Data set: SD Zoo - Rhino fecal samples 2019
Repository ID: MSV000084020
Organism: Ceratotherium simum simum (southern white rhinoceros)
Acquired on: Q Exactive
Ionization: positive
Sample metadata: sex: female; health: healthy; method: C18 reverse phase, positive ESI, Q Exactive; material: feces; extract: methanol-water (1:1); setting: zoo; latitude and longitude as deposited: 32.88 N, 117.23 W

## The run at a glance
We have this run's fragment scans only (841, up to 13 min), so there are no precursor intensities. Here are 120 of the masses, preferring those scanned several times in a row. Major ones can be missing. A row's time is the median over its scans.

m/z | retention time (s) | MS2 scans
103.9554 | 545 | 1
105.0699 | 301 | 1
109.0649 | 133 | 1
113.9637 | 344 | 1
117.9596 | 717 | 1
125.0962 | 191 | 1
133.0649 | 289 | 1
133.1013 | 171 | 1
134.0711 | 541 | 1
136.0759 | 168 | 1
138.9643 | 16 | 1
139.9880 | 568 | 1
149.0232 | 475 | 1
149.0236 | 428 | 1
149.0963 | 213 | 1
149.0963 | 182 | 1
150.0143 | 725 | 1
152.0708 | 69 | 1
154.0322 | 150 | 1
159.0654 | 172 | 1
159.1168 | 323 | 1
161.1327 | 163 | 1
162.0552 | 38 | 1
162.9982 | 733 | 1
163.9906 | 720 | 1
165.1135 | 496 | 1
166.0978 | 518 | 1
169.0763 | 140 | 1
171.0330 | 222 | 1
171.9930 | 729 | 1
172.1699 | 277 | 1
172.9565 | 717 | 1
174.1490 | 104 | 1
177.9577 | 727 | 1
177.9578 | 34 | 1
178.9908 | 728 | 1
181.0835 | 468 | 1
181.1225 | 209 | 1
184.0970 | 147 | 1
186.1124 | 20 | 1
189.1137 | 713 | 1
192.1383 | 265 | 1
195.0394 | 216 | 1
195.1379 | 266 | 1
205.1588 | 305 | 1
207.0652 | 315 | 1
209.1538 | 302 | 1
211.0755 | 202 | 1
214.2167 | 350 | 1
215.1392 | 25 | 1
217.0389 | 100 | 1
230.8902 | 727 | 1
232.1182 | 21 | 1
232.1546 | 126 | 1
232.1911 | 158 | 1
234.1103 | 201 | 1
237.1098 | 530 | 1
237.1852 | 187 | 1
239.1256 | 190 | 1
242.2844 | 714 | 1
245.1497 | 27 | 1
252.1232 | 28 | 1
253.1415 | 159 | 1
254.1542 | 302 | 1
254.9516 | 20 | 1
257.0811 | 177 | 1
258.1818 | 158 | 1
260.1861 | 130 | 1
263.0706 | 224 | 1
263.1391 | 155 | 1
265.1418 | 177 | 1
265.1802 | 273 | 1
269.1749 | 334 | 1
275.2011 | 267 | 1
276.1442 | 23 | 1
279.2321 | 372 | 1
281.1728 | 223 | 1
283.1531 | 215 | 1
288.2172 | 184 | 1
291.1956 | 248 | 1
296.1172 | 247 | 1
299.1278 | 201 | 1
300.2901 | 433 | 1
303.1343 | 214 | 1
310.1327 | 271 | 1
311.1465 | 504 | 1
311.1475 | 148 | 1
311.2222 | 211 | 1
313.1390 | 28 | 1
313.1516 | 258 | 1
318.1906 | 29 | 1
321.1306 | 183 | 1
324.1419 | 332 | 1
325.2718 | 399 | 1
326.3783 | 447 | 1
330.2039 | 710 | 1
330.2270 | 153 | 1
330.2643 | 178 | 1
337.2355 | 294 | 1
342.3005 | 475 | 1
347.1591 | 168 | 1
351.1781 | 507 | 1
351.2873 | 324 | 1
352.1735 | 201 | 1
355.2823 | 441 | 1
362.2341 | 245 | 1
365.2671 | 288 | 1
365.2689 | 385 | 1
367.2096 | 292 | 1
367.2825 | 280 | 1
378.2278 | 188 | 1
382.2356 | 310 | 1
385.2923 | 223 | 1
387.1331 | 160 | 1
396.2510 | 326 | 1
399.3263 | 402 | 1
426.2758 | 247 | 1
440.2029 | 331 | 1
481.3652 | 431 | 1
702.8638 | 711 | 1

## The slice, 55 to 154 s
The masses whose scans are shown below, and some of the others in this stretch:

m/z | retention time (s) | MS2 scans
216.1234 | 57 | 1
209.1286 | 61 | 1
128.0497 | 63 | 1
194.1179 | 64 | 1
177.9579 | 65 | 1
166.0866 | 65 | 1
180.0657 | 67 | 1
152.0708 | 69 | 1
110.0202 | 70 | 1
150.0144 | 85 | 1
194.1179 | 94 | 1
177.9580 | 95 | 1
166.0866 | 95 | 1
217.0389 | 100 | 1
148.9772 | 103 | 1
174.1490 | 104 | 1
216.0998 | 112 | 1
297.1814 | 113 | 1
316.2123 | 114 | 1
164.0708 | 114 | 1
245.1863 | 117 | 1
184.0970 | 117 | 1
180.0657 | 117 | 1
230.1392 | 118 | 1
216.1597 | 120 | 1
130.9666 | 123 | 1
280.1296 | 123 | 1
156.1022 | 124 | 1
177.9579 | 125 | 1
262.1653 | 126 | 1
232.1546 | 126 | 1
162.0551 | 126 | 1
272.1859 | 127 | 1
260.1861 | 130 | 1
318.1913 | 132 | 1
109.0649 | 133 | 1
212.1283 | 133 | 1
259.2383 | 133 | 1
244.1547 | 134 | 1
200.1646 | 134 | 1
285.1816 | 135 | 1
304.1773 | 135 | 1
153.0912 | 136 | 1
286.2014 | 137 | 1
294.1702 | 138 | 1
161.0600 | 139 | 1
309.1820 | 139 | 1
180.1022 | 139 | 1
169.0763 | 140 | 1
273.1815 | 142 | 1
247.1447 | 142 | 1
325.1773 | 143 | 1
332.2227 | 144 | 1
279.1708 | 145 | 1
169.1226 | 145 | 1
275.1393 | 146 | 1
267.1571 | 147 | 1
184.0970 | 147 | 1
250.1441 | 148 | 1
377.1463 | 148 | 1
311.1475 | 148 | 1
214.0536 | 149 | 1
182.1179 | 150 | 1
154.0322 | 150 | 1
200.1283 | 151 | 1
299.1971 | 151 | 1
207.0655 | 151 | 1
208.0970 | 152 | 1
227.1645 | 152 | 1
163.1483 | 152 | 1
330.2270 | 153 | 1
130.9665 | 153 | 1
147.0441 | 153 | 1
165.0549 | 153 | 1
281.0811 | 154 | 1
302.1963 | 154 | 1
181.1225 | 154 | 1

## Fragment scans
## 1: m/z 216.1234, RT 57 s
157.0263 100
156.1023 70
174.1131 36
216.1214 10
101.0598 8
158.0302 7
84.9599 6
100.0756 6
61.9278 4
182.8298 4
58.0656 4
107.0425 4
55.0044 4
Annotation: Tentative composition C10H18NO4+. (p = 0.66).
Peak formulas, by exact mass: 58.0656 C3H8N+; 100.0756 C5H10NO+; 101.0598 C5H9O2+; 156.1023 C8H14NO2+ loss of C2H4O2; 174.1131 C8H16NO3+ loss of C2H2O; 216.1214 C10H18NO4+ (precursor)

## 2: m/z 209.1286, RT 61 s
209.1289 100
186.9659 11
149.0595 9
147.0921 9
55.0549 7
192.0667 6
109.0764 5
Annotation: Tentative composition C11H17N2O2+. (p = 0.78).
Peak formulas, by exact mass: 55.0549 C4H7+; 109.0764 C6H9N2+; 147.0921 C9H11N2+ loss of C2H6O2; 149.0595 C9H9O2+ loss of C2H8N2; 209.1289 C11H17N2O2+ (precursor)

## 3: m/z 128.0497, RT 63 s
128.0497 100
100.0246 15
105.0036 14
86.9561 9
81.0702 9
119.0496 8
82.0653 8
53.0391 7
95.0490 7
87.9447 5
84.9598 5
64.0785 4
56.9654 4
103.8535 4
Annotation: Tentative composition C9H6N+. This ion alone may not settle the call.

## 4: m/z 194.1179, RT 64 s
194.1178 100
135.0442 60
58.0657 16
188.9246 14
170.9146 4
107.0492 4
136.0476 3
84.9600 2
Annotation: [M]+ of C11H16NO2; best candidate, uncertain: (4-carboxyphenyl)methyl-trimethylazanium, C[N+](C)(C)Cc1ccc(C(=O)O)cc1. (p = 0.67). Likely class: Benzene and substituted derivatives.
Candidates for C11H16NO2 [M]+, with the chance of each: (4-carboxyphenyl)methyl-trimethylazanium, C[N+](C)(C)Cc1ccc(C(=O)O)cc1 (67%); (3-carboxyphenyl)methyl-trimethylazanium, C[N+](C)(C)Cc1cccc(C(=O)O)c1 (3%); not listed (30%)
Peak formulas, by exact mass: 58.0657 C3H8N+; 107.0492 C7H7O+ loss of C4H9NO; 135.0442 C8H7O2+ loss of C3H9N; 194.1178 C11H16NO2+ (precursor)

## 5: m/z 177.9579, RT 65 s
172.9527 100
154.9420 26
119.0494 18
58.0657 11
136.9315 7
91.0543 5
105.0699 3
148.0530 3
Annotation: Reads as inorganic or metal-containing ion. A better scan would help confirm this. (p = 0.78)

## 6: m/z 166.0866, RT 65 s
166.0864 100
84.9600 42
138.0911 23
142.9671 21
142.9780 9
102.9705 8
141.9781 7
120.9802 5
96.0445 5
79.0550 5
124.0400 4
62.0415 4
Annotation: Ion formula C9H12NO2+; adduct and structure open. A better scan would help confirm this.

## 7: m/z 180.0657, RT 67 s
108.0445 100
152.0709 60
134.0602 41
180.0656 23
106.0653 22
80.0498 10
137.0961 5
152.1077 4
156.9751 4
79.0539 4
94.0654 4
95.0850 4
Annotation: Ion formula C9H10NO3+; adduct and structure open. (p = 1.00).
Candidates, with the chance of each: 2-[2-formyl-5-(hydroxymethyl)pyrrol-1-yl]propanoic acid, CC(C(=O)O)n1c(C=O)ccc1CO as [M+H-H2O]+ (in silico) (17%); CC1C(=O)OCc2ccc(C=O)n21 as [M+H]+ (4%); not listed (79%)
Peak formulas, by exact mass: 79.0539 C6H7+; 80.0498 C5H6N+; 94.0654 C6H8N+ loss of C3H2O3; 106.0653 C7H8N+ loss of C2H2O3; 108.0445 C6H6NO+ loss of C3H4O2; 134.0602 C8H8NO+ loss of CH2O2; 152.0709 C8H10NO2+ loss of CO; 180.0656 C9H10NO3+ (precursor)

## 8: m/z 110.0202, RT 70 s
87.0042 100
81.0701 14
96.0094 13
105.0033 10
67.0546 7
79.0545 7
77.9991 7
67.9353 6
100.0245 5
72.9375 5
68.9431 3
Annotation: Reads as inorganic or metal-containing ion. A better scan would help confirm this. (p = 0.89)

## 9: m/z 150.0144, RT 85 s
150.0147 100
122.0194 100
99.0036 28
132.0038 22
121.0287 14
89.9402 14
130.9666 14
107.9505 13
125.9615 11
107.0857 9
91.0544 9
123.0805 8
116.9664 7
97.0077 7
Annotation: Neutral losses: H2O to 132.0038, CO to 122.0194.

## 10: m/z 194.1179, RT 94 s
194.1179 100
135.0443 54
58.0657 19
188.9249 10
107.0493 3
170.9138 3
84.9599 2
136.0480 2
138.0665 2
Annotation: [M]+ of C11H16NO2; best candidate, uncertain: (4-carboxyphenyl)methyl-trimethylazanium, C[N+](C)(C)Cc1ccc(C(=O)O)cc1. (p = 0.67).
Candidates for C11H16NO2 [M]+, with the chance of each: (4-carboxyphenyl)methyl-trimethylazanium, C[N+](C)(C)Cc1ccc(C(=O)O)cc1 (67%); (3-carboxyphenyl)methyl-trimethylazanium, C[N+](C)(C)Cc1cccc(C(=O)O)c1 (3%); not listed (30%)
Peak formulas, by exact mass: 58.0657 C3H8N+; 107.0493 C7H7O+ loss of C4H9NO; 135.0443 C8H7O2+ loss of C3H9N; 194.1179 C11H16NO2+ (precursor)

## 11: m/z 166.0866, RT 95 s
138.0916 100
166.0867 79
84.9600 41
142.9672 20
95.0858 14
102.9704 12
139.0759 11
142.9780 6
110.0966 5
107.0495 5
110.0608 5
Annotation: Ion formula C9H12NO2+; adduct and structure open. (p = 0.99).
Peak formulas, by exact mass: 95.0858 C7H11+ loss of C2HNO2; 107.0495 C7H7O+ loss of C2H5NO; 110.0608 C6H8NO+ loss of C3H4O; 110.0966 C7H12N+ loss of C2O2; 138.0916 C8H12NO+ loss of CO; 139.0759 C8H11O2+ loss of HCN; 166.0867 C9H12NO2+ (precursor)

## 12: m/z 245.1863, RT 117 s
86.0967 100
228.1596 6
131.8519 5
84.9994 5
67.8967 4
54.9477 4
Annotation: Likely formula C12H24N2O3 ([M+H]+, ion C12H25N2O3+). (p = 0.83). Likely class: Carboxylic acids and derivatives.
Candidates for C12H24N2O3 [M+H]+, with the chance of each: Leucylleucine, CC(C)CC(N)C(=O)NC(CC(C)C)C(=O)O (11%); NCCCCCNC(=O)CCCCCC(=O)O (in silico) (7%); H-Leu-Ile-OH, CCC(C)C(NC(=O)C(N)CC(C)C)C(=O)O (5%); H-Ile-Leu-OH, CCC(C)C(N)C(=O)NC(CC(C)C)C(=O)O (4%); not listed (73%)
Peak formulas, by exact mass: 86.0967 C5H12N+; 228.1596 C12H22NO3+ loss of NH3

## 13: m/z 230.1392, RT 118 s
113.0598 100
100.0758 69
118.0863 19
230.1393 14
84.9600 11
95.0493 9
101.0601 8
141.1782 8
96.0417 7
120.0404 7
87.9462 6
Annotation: Likely formula C11H19NO4 ([M+H]+, ion C11H20NO4+). (p = 0.90).
Candidates for C11H19NO4 [M+H]+, with the chance of each: 3-methyl-2-(5-oxohexanoylamino)butanoic acid, CC(=O)CCCC(=O)NC(C(=O)O)C(C)C (7%); CC(=CC(=O)NCCCCC(=O)O)CCO (in silico) (3%); not listed (90%)
Peak formulas, by exact mass: 95.0493 C6H7O+; 100.0758 C5H10NO+; 101.0601 C5H9O2+; 113.0598 C6H9O2+; 118.0863 C5H12NO2+; 230.1393 C11H20NO4+ (precursor)

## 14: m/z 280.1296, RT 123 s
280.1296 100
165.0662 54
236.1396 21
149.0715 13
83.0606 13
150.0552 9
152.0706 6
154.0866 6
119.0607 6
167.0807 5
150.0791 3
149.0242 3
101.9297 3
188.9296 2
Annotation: C13H18N3O4+ fits the precursor's mass; [M+H]+ of C13H17N3O4. Structure not assigned.
Peak formulas, by exact mass: 83.0606 C4H7N2+; 119.0607 C7H7N2+; 149.0242 C8H5O3+; 149.0715 C8H9N2O+; 150.0552 C8H8NO2+; 152.0706 C8H10NO2+; 154.0866 C8H12NO2+; 165.0662 C8H9N2O2+; 236.1396 C12H18N3O2+ loss of CO2; 280.1296 C13H18N3O4+ (precursor)

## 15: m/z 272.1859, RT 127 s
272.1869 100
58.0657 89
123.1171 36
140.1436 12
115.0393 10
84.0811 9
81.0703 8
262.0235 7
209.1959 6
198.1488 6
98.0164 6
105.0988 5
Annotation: Likely formula C14H25NO4 ([M+H]+, ion C14H26NO4+). (p = 0.97). Likely class: Fatty Acyls.
Candidates for C14H25NO4 [M+H]+, with the chance of each: COC(=O)CCC(=O)OC1CC(C)(C)NC(C)(C)C1 (25%); CC1(C)CC(OC(=O)CCCC(=O)O)CC(C)(C)N1 (23%); CC(CC(=O)OC1CC(C)(C)NC(C)(C)C1)C(=O)O (4%); not listed (48%)
Peak formulas, by exact mass: 58.0657 C3H8N+; 81.0703 C6H9+; 84.0811 C5H10N+; 115.0393 C5H7O3+; 123.1171 C9H15+; 140.1436 C9H18N+; 198.1488 C11H20NO2+ loss of C3H6O2; 272.1869 C14H26NO4+ (precursor)

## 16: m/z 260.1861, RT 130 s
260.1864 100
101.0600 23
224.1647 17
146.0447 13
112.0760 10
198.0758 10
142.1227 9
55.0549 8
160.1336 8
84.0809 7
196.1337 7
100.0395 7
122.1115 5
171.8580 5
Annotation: Ion formula C13H26NO4+; adduct and structure open. (p = 0.98). Likely class: Fatty Acyls.
Peak formulas, by exact mass: 55.0549 C4H7+; 84.0809 C5H10N+; 100.0395 C4H6NO2+; 101.0600 C5H9O2+; 112.0760 C6H10NO+; 142.1227 C8H16NO+; 146.0447 C5H8NO4+; 160.1336 C8H18NO2+; 196.1337 C11H18NO2+; 224.1647 C13H22NO2+ loss of 2 H2O; 260.1864 C13H26NO4+ (precursor)

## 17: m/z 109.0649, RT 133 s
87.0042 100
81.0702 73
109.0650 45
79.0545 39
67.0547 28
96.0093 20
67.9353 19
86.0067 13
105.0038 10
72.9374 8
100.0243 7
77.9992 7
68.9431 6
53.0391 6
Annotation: Ion formula C7H9O+; adduct and structure open. A better scan would help confirm this.

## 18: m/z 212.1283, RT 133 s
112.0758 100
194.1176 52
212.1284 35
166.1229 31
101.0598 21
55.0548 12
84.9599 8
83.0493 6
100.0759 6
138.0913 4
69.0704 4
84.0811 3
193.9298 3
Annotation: Ion formula C11H18NO3+; adduct and structure open. (p = 1.00).
Peak formulas, by exact mass: 55.0548 C4H7+; 69.0704 C5H9+; 83.0493 C5H7O+; 100.0759 C5H10NO+; 101.0598 C5H9O2+; 112.0758 C6H10NO+; 138.0913 C8H12NO+ loss of C3H6O2; 166.1229 C10H16NO+ loss of CH2O2; 194.1176 C11H16NO2+ loss of H2O; 212.1284 C11H18NO3+ (precursor)

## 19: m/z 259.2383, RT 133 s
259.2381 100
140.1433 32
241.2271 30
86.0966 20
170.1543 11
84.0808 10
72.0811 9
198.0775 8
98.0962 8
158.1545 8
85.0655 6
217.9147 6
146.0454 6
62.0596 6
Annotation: Likely formula C14H30N2O2 ([M+H]+, ion C14H31N2O2+). (p = 0.85).
Peak formulas, by exact mass: 62.0596 C2H8NO+; 72.0811 C4H10N+; 84.0808 C5H10N+; 85.0655 C5H9O+; 86.0966 C5H12N+; 98.0962 C6H12N+; 140.1433 C9H18N+; 158.1545 C9H20NO+; 170.1543 C10H20NO+ loss of C4H11NO; 241.2271 C14H29N2O+ loss of H2O; 259.2381 C14H31N2O2+ (precursor)

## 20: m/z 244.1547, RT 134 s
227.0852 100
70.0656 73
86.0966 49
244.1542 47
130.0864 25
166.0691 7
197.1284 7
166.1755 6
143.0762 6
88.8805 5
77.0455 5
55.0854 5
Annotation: Ion formula C12H22NO4+; adduct and structure open. A better scan would help confirm this. (p = 0.97).
Peak formulas, by exact mass: 70.0656 C4H8N+; 86.0966 C5H12N+; 130.0864 C6H12NO2+; 244.1542 C12H22NO4+ (precursor)

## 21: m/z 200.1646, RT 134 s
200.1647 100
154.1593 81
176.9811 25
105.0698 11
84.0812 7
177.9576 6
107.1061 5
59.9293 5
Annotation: Tentatively 1-hexylpyrrolidine-2-carboxylic acid, CCCCCCN1CCCC1C(=O)O or a related isomer (C11H21NO2, [M+H]+). (p = 0.60). Likely class: Carboxylic acids and derivatives.
Candidates for C11H21NO2 [M+H]+, with the chance of each: 1-hexylpyrrolidine-2-carboxylic acid, CCCCCCN1CCCC1C(=O)O (13%); 6-pentylpiperidine-2-carboxylic acid, CCCCCC1CCCC(C(=O)O)N1 (6%); 1-pentylpiperidine-2-carboxylic acid, CCCCCN1CCCCC1C(=O)O (in silico) (3%); not listed (78%)
Peak formulas, by exact mass: 84.0812 C5H10N+; 105.0698 C8H9+; 154.1593 C10H20N+ loss of CH2O2; 200.1647 C11H22NO2+ (precursor)

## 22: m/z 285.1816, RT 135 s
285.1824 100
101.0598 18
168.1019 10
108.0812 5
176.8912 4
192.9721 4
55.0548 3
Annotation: Tentative composition C14H25N2O4+. This spectrum alone may not be enough to confirm it. (p = 0.62).
Peak formulas, by exact mass: 55.0548 C4H7+; 101.0598 C5H9O2+; 108.0812 C7H10N+; 168.1019 C9H14NO2+; 285.1824 C14H25N2O4+ (precursor)

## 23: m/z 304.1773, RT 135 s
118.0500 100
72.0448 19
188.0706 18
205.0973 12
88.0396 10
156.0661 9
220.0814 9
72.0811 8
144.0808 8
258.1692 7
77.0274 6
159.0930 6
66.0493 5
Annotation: Tentative composition C14H26NO6+. (p = 0.62).
Candidates for C14H25NO6 [M+H]+, with the chance of each: CC(C)(C)OC(=O)CN(CC(=O)O)CC(=O)OC(C)(C)C (23%); not listed (77%)
Peak formulas, by exact mass: 72.0448 C3H6NO+; 72.0811 C4H10N+; 88.0396 C3H6NO2+; 118.0500 C4H8NO3+; 144.0808 C10H10N+; 156.0661 C7H10NO3+; 188.0706 C11H10NO2+; 220.0814 C8H14NO6+ loss of C6H12

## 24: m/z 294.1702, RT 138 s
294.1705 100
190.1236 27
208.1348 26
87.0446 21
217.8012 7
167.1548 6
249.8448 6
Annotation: Ion formula C16H24NO4+; adduct and structure open. A better scan would help confirm this. (p = 0.96).
Peak formulas, by exact mass: 87.0446 C4H7O2+; 190.1236 C12H16NO+; 294.1705 C16H24NO4+ (precursor)

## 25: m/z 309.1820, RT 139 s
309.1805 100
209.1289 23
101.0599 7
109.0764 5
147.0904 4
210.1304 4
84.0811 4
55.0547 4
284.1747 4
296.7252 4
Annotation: Tentative composition C16H25N2O4+. (p = 0.58).
Peak formulas, by exact mass: 55.0547 C4H7+; 84.0811 C5H10N+; 101.0599 C5H9O2+; 109.0764 C6H9N2+; 209.1289 C11H17N2O2+; 309.1805 C16H25N2O4+ (precursor)

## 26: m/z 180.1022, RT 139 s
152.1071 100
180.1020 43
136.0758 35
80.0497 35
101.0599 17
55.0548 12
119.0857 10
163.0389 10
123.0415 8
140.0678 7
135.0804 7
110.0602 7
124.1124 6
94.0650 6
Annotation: Ion formula C10H14NO2+; adduct and structure open. (p = 1.00).
Peak formulas, by exact mass: 55.0548 C4H7+; 80.0497 C5H6N+; 94.0650 C6H8N+ loss of C4H6O2; 101.0599 C5H9O2+ loss of C5H5N; 110.0602 C6H8NO+ loss of C4H6O; 119.0857 C9H11+ loss of CH3NO2; 124.1124 C8H14N+ loss of C2O2; 135.0804 C9H11O+ loss of CH3NO; 136.0758 C8H10NO+ loss of C2H4O; 152.1071 C9H14NO+ loss of CO; 180.1020 C10H14NO2+ (precursor)

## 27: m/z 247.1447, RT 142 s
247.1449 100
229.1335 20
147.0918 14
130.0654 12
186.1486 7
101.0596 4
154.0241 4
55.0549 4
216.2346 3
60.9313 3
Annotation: Ion formula C14H19N2O2+; adduct and structure open. (p = 0.99).
Peak formulas, by exact mass: 55.0549 C4H7+; 101.0596 C5H9O2+; 130.0654 C9H8N+; 147.0918 C9H11N2+; 229.1335 C14H17N2O+ loss of H2O; 247.1449 C14H19N2O2+ (precursor)

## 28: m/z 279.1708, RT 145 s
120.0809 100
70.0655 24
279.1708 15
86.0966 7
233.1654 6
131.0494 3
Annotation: Likely formula C15H22N2O3 ([M+H]+, ion C15H23N2O3+). (p = 0.97). Likely class: Carboxylic acids and derivatives.
Peak formulas, by exact mass: 70.0655 C4H8N+; 86.0966 C5H12N+; 120.0809 C8H10N+; 233.1654 C14H21N2O+ loss of CH2O2; 279.1708 C15H23N2O3+ (precursor)

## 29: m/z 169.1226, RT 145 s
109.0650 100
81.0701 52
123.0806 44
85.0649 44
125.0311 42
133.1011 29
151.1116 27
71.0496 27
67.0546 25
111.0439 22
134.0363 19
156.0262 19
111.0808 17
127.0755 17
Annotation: Ion formula C10H17O2+; adduct and structure open. (p = 1.00).
Peak formulas, by exact mass: 67.0546 C5H7+; 71.0496 C4H7O+ loss of C6H10O; 81.0701 C6H9+ loss of C4H8O2; 85.0649 C5H9O+ loss of C5H8O; 109.0650 C7H9O+ loss of C3H8O; 111.0439 C6H7O2+ loss of C4H10; 111.0808 C7H11O+ loss of C3H6O; 123.0806 C8H11O+ loss of C2H6O; 127.0755 C7H11O2+ loss of C3H6; 133.1011 C10H13+ loss of 2 H2O; 151.1116 C10H15O+ loss of H2O

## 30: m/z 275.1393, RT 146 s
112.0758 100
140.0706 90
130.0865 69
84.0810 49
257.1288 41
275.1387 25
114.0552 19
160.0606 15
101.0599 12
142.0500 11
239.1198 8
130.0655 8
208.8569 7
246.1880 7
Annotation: Likely formula C15H18N2O3 ([M+H]+, ion C15H19N2O3+). (p = 0.95).
Candidates for C15H18N2O3 [M+H]+, with the chance of each: O=C(O)CCCCNCC(=O)c1c[nH]c2ccccc12 (in silico) (10%); not listed (90%)
Peak formulas, by exact mass: 84.0810 C5H10N+; 101.0599 C5H9O2+; 112.0758 C6H10NO+; 114.0552 C5H8NO2+; 130.0655 C9H8N+; 130.0865 C6H12NO2+; 140.0706 C7H10NO2+; 142.0500 C6H8NO3+; 257.1288 C15H17N2O2+ loss of H2O; 275.1387 C15H19N2O3+ (precursor)

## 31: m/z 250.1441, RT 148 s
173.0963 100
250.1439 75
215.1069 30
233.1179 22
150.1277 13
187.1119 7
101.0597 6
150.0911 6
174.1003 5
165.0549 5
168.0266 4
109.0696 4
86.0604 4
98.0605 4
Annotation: Ion formula C14H20NO3+; adduct and structure open. (p = 1.00).
Peak formulas, by exact mass: 101.0597 C5H9O2+; 150.0911 C9H12NO+; 150.1277 C10H16N+; 165.0549 C9H9O3+ loss of C5H11N; 173.0963 C12H13O+ loss of C2H7NO2; 187.1119 C13H15O+ loss of CH5NO2; 215.1069 C14H15O2+ loss of H2O + NH3; 233.1179 C14H17O3+ loss of NH3; 250.1439 C14H20NO3+ (precursor)

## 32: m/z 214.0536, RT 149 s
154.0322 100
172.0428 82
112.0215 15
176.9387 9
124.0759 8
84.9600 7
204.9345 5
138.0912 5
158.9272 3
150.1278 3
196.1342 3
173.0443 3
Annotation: Likely formula C9H11NO3S ([M+H]+, ion C9H12NO3S+). (p = 0.92).
Peak formulas, by exact mass: 112.0215 C5H6NS+; 124.0759 C7H10NO+ loss of C2H2O2S; 138.0912 C8H12NO+ loss of CO2S; 154.0322 C7H8NOS+ loss of C2H4O2; 172.0428 C7H10NO2S+ loss of C2H2O

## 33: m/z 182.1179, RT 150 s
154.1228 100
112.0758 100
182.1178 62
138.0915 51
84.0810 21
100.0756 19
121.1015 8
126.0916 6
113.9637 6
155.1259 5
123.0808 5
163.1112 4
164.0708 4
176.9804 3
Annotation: Ion formula C10H16NO2+; adduct and structure open. (p = 1.00).
Candidates for C10H17NO3 [M+H-H2O]+, with the chance of each: 5-(2-oxopiperidin-1-yl)pentanoic acid, O=C(O)CCCCN1CCCCC1=O (44%); not listed (56%)
Peak formulas, by exact mass: 84.0810 C5H10N+ loss of C5H6O2; 100.0756 C5H10NO+ loss of C5H6O; 112.0758 C6H10NO+ loss of C4H6O; 121.1015 C9H13+ loss of CH3NO2; 123.0808 C8H11O+ loss of C2H5NO; 126.0916 C7H12NO+ loss of C3H4O; 138.0915 C8H12NO+ loss of C2H4O; 154.1228 C9H16NO+ loss of CO; 182.1178 C10H16NO2+ (precursor)

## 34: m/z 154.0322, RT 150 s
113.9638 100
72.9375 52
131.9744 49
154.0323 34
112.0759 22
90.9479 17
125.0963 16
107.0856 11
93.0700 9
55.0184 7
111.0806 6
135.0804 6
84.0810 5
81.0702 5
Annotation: Ion formula C7H8NOS+; adduct and structure open. Possibly formed in the source. Some main peaks are unassigned, so the spectrum may be mixed.

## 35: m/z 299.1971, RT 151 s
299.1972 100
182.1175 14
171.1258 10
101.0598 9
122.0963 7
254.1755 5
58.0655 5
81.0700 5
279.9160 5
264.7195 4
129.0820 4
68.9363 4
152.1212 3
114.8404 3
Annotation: Tentative composition C15H27N2O4+. This ion alone may not settle the call. (p = 0.66).
Peak formulas, by exact mass: 58.0655 C3H8N+; 81.0700 C6H9+; 101.0598 C5H9O2+; 122.0963 C8H12N+; 182.1175 C10H16NO2+; 254.1755 C14H24NO3+ loss of CH3NO; 299.1972 C15H27N2O4+ (precursor)

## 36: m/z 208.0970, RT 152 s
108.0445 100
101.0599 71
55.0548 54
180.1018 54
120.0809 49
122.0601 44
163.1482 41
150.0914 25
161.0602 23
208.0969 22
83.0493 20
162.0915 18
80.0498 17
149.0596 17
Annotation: Ion formula C11H14NO3+; adduct and structure open. (p = 0.99).
Candidates, with the chance of each: 5-[2-formyl-5-(hydroxymethyl)pyrrol-1-yl]pentanoic acid, O=Cc1ccc(CO)n1CCCCC(=O)O as [M+H-H2O]+ (in silico) (6%); CC(C)C1C(=O)OCc2ccc(C=O)n21 as [M+H]+ (6%); CC(CC(=O)O)Cn1c(C=O)ccc1CO as [M+H-H2O]+ (in silico) (3%); not listed (85%)
Peak formulas, by exact mass: 55.0548 C4H7+; 80.0498 C5H6N+; 83.0493 C5H7O+; 101.0599 C5H9O2+; 108.0445 C6H6NO+; 120.0809 C8H10N+ loss of C3H4O3; 122.0601 C7H8NO+ loss of C4H6O2; 149.0596 C9H9O2+ loss of C2H5NO; 150.0914 C9H12NO+ loss of C2H2O2; 161.0602 C10H9O2+ loss of CH5NO; 162.0915 C10H12NO+ loss of CH2O2; 180.1018 C10H14NO2+ loss of CO; 208.0969 C11H14NO3+ (precursor)

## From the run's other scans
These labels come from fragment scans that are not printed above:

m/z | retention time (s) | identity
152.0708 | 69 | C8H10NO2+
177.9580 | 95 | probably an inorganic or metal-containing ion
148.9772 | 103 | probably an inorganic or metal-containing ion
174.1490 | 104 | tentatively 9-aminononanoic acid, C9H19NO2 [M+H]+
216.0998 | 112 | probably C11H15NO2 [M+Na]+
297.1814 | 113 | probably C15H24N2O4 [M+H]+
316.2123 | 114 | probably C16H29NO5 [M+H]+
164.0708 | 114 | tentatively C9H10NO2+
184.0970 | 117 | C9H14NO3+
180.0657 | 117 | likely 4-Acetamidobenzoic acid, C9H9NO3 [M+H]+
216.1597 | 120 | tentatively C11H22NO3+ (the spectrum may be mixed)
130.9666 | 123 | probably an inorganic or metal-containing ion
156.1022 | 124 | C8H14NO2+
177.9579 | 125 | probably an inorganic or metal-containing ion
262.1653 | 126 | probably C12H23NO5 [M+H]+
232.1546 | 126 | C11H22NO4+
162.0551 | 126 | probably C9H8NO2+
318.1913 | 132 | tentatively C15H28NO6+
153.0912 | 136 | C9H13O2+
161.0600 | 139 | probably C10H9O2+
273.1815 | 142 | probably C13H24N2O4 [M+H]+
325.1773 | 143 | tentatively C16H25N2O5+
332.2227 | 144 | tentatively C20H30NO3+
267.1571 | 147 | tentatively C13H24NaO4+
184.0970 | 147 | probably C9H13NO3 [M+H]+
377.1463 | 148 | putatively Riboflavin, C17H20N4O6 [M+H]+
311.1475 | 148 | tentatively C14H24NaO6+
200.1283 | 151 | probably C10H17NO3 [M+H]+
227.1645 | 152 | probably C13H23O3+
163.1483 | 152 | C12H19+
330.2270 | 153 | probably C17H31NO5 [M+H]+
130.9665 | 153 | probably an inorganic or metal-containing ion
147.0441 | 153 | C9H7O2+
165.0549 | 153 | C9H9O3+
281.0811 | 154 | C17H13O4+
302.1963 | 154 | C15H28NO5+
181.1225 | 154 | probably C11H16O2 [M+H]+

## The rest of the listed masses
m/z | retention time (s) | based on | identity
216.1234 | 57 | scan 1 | tentatively C10H18NO4+
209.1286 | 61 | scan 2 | tentatively C11H17N2O2+
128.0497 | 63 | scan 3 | tentatively C9H6N+
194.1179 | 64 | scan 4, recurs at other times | tentatively (4-carboxyphenyl)methyl-trimethylazanium, C11H16NO2 [M]+, usually a lab contaminant (perhaps background, or a peak's tail)
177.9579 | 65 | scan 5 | probably an inorganic or metal-containing ion
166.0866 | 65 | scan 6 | probably C9H12NO2+
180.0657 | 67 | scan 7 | C9H10NO3+
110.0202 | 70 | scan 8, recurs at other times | probably an inorganic or metal-containing ion (perhaps background, or a peak's tail)
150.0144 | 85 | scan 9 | no label
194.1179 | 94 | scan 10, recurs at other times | tentatively (4-carboxyphenyl)methyl-trimethylazanium, C11H16NO2 [M]+, usually a lab contaminant (perhaps background, or a peak's tail)
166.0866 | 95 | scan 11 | C9H12NO2+
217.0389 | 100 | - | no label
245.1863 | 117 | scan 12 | probably C12H24N2O3 [M+H]+
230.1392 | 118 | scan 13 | probably C11H19NO4 [M+H]+
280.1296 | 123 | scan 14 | probably C13H17N3O4 [M+H]+
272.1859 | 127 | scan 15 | probably C14H25NO4 [M+H]+
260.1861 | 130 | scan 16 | C13H26NO4+
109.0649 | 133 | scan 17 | probably C7H9O+
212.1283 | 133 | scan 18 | C11H18NO3+
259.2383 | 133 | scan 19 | probably C14H30N2O2 [M+H]+
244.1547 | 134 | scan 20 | probably C12H22NO4+
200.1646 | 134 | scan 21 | tentatively 1-hexylpyrrolidine-2-carboxylic acid or an isomer, C11H21NO2 [M+H]+
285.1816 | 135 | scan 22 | tentatively C14H25N2O4+
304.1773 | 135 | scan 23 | tentatively C14H26NO6+
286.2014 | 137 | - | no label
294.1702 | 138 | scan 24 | probably C16H24NO4+
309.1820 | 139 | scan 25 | tentatively C16H25N2O4+
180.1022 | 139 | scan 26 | C10H14NO2+
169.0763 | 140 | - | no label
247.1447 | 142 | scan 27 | C14H19N2O2+
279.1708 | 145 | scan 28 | probably C15H22N2O3 [M+H]+
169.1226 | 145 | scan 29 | C10H17O2+
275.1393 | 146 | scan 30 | probably C15H18N2O3 [M+H]+
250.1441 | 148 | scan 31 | C14H20NO3+
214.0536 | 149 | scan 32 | probably C9H11NO3S [M+H]+
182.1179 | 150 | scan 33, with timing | probably [M+H-H2O]+ of the molecule that gives 200.1283 (C10H17NO3)
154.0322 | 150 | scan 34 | probably C7H8NOS+ (the spectrum may be mixed)
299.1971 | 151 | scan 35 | tentatively C15H27N2O4+
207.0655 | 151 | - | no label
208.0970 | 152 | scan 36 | C11H14NO3+

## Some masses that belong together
- At 151 s, 2 masses probably come from one molecule, C10H17NO3: 200.1283 [M+H]+ and 182.1179 [M+H-H2O]+.